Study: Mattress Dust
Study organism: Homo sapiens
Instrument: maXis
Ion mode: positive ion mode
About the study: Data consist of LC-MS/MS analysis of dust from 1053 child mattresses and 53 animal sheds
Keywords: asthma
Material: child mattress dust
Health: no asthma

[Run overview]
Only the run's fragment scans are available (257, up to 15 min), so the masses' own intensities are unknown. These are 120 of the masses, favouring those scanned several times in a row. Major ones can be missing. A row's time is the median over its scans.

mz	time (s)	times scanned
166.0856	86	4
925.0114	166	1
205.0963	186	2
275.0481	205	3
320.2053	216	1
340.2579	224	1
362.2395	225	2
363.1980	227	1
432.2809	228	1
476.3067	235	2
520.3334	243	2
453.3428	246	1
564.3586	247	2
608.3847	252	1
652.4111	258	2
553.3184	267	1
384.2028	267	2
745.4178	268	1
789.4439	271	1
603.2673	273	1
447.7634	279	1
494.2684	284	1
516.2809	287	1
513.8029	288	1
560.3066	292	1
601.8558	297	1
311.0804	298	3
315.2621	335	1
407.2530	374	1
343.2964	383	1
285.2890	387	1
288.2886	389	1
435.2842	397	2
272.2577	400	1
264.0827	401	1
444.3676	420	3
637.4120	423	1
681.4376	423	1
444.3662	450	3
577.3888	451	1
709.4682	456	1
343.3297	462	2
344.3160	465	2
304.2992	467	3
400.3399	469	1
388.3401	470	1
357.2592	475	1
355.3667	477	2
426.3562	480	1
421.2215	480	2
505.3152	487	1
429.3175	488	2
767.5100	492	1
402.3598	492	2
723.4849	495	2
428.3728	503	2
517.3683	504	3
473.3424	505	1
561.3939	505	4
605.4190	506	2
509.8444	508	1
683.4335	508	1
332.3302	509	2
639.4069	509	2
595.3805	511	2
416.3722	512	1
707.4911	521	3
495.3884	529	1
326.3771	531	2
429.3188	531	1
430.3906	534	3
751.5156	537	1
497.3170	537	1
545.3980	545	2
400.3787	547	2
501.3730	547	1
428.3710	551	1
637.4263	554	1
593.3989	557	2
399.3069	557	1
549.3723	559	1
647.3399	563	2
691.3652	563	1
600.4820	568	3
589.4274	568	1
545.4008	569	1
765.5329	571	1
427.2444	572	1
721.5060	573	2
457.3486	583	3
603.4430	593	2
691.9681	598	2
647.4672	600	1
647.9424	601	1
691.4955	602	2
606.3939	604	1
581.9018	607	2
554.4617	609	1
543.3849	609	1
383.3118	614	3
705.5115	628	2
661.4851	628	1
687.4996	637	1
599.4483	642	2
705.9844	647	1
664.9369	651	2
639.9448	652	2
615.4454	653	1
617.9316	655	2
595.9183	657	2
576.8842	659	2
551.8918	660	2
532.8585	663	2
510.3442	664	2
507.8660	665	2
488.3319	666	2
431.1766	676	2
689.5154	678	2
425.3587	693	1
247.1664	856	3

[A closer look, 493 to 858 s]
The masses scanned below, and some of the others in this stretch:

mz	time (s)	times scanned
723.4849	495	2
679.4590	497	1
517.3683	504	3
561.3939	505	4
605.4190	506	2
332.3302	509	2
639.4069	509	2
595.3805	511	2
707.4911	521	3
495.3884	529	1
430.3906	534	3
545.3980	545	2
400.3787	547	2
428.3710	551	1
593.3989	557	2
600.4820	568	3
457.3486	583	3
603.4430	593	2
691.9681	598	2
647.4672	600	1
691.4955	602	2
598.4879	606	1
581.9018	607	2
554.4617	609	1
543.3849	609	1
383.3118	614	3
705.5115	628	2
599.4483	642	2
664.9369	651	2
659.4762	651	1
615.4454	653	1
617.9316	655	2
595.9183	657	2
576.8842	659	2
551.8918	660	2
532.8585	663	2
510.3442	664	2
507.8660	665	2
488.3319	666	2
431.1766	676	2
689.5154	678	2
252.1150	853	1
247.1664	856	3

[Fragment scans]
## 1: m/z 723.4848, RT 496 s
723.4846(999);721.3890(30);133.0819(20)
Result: The ion is C35H72NaO13+. This ion alone may not settle the call.

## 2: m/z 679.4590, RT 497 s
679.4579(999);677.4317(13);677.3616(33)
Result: The ion is C33H68NaO12+. This ion alone may not settle the call.

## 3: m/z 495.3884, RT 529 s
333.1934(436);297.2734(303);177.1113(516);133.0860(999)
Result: Tentatively Dodecylheptaglycol, CCCCCCCCCCCCOCCOCCOCCOCCOCCOCCOCCO or a related isomer (C26H54O8, [M+H]+). Confidence 0.66.
Peak assignments:
133.0860: C6H13O3+
177.1113: C8H17O4+

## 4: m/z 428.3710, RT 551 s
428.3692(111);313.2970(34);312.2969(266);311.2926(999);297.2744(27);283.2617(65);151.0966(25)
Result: Tentative composition C25H50NO4+. Confidence 0.89.
Peak assignments:
283.2617: C18H35O2+ (C7H15NO2 lost)
311.2926: C20H39O2+ (C5H11NO2 lost)
428.3692: precursor

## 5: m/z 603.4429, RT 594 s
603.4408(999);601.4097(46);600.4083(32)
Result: Tentative composition C31H64NaO9+. A better scan would help confirm this.

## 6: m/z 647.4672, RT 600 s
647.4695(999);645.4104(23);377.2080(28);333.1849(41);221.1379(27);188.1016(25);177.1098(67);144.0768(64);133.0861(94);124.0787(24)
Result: Tentative composition C33H68NaO10+. A better scan would help confirm this.

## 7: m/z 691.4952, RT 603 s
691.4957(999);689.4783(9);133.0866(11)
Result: C35H72NaO11+; most likely C35H72O11 as [M+Na]+. No structure assigned. This ion alone may not settle the call. Confidence 0.77.
Peak assignments:
133.0866: C6H13O3+
691.4957: precursor

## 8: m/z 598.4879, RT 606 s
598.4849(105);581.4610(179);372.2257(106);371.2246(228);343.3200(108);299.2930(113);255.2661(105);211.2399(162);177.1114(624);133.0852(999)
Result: Tentatively CCCCCCCCCCCCCCCOCCOCCOCCOCCOCCOCCOCCOCCO or a related isomer (C31H64O9, [M+NH4]+). Confidence 0.51. Likely class: Organooxygen compounds.
Peak assignments:
211.2399: C15H31+
255.2661: C17H35O+
299.2930: C19H39O2+
371.2246: C16H35O9+
581.4610: C31H65O9+ (NH3 lost)
598.4849: precursor
Ranked candidates for C31H64O9 [M+NH4]+:
CCCCCCCCCCCCCCCOCCOCCOCCOCCOCCOCCOCCOCCO (41%)
something else (59%)

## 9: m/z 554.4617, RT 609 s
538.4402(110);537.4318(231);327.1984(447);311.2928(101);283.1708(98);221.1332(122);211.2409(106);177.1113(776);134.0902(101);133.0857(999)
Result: Tentatively CCCCCCCCCCCCCCCOCCOCCOCCOCCOCCOCCOCCO or a related isomer (C29H60O8, [M+NH4]+). Confidence 0.54. Likely class: Organooxygen compounds.
Peak assignments:
211.2409: C15H31+
327.1984: C14H31O8+
537.4318: C29H61O8+ (NH3 lost)

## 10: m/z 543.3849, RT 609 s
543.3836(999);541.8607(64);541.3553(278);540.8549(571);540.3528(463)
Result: The ion is C28H56NaO8+. This ion alone may not settle the call. Some main peaks are unassigned, so the spectrum may be mixed.

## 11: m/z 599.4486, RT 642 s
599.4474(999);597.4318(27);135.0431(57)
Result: C32H64NaO8+; most likely C32H64O8 as [M+Na]+. No structure assigned. This ion alone may not settle the call. Confidence 0.81.

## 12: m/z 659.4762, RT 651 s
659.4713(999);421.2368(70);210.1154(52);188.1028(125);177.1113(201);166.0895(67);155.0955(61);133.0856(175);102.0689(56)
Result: Tentatively CCCCCCCCCCCCCCCCCC(=O)OCCOCCOCCOCCOCCOCCOCCOCCO or a related isomer (C34H68O10, [M+Na]+). A better scan would help confirm this. Confidence 0.60.
Peak assignments:
421.2368: C18H38NaO9+
659.4713: precursor

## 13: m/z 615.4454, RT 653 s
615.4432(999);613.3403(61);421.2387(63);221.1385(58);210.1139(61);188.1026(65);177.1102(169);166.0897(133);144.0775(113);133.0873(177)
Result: Tentatively CCCCCCCCCCCCCCCCCC(=O)OCCOCCOCCOCCOCCOCCOCCO or a related isomer (C32H64O9, [M+Na]+). This ion alone may not settle the call. Confidence 0.61.

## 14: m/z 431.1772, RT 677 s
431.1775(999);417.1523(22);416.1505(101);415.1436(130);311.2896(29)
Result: Tentatively CC(C)(C)c1ccc2oc(-c3ccc(-c4nc5cc(C(C)(C)C)ccc5o4)s3)nc2c1 (C26H26N2O2S, [M+H]+). Confidence 0.58.
Peak assignments:
415.1436: C25H23N2O2S+ (CH4 lost)
431.1775: precursor
Ranked candidates for C26H26N2O2S [M+H]+:
CC(C)(C)c1ccc2oc(-c3ccc(-c4nc5cc(C(C)(C)C)ccc5o4)s3)nc2c1 (58%)
CC1(C)CCN2CCC(C)(C)c3c2c1cc1cc(-c2nc4ccccc4s2)c(=O)oc31 (5%)
something else (37%)

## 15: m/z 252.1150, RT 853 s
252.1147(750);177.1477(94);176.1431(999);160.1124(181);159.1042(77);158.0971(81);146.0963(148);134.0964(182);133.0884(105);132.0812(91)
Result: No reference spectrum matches. Formula candidates: C14H19ClNO+, score 0.37. Small ions: 132.0812 C9H10N+.

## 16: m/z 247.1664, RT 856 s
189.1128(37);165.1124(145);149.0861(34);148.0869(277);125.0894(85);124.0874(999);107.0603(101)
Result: Tentative composition C12H19N6+. Confidence 0.74.
Peak assignments:
107.0603: C6H7N2+ (C6H12N4 lost)
124.0874: C6H10N3+ (C6H9N3 lost)
148.0869: C8H10N3+ (C4H9N3 lost)
165.1124: C8H13N4+ (C4H6N2 lost)

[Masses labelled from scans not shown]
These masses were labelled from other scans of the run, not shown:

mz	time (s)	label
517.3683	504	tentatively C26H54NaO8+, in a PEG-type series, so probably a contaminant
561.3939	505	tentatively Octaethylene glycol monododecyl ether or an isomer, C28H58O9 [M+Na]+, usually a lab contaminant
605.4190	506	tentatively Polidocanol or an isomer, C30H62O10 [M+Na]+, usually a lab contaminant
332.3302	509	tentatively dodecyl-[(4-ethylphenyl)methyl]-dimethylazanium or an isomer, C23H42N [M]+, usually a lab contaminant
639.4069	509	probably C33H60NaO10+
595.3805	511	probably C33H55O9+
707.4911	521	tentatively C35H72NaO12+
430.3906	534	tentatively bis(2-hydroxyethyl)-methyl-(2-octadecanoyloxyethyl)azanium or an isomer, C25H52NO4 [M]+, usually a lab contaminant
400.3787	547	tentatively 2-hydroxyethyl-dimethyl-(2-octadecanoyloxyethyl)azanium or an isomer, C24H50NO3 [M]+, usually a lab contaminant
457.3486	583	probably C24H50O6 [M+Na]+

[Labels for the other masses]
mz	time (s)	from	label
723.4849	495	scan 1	probably C35H72NaO13+
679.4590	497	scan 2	probably C33H68NaO12+
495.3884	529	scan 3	tentatively Dodecylheptaglycol or an isomer, C26H54O8 [M+H]+, usually a lab contaminant
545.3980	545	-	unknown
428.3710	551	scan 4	tentatively C25H50NO4+
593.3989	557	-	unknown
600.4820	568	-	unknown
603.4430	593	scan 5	tentatively C31H64NaO9+
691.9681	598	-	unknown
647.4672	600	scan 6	tentatively C33H68NaO10+
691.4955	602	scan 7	probably C35H72O11 [M+Na]+
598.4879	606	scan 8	tentatively CCCCCCCCCCCCCCCOCCOCCOCCOCCOCCOCCOCCOCCO or an isomer, C31H64O9 [M+NH4]+, usually a lab contaminant
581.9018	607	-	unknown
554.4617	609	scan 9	tentatively CCCCCCCCCCCCCCCOCCOCCOCCOCCOCCOCCOCCO or an isomer, C29H60O8 [M+NH4]+, usually a lab contaminant
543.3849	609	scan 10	probably C28H56NaO8+ (the spectrum may be mixed)
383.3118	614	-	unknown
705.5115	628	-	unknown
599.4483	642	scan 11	probably C32H64O8 [M+Na]+
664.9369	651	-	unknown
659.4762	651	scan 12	tentatively CCCCCCCCCCCCCCCCCC(=O)OCCOCCOCCOCCOCCOCCOCCOCCO or an isomer, C34H68O10 [M+Na]+, usually a lab contaminant
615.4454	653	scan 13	tentatively CCCCCCCCCCCCCCCCCC(=O)OCCOCCOCCOCCOCCOCCOCCO or an isomer, C32H64O9 [M+Na]+, usually a lab contaminant
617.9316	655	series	likely a PEG-type polymer or detergent, in a series 44.026 Da apart in neutral mass
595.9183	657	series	likely a PEG-type polymer or detergent, in a series 44.026 Da apart in neutral mass
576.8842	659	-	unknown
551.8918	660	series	likely a PEG-type polymer or detergent, in a series 44.026 Da apart in neutral mass
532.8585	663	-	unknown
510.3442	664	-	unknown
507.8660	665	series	likely a PEG-type polymer or detergent, in a series 44.026 Da apart in neutral mass
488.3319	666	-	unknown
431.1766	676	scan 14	tentatively CC(C)(C)c1ccc2oc(-c3ccc(-c4nc5cc(C(C)(C)C)ccc5o4)s3)nc2c1, C26H26N2O2S [M+H]+, usually a lab contaminant
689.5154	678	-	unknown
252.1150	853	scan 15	unknown
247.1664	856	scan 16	tentatively C12H19N6+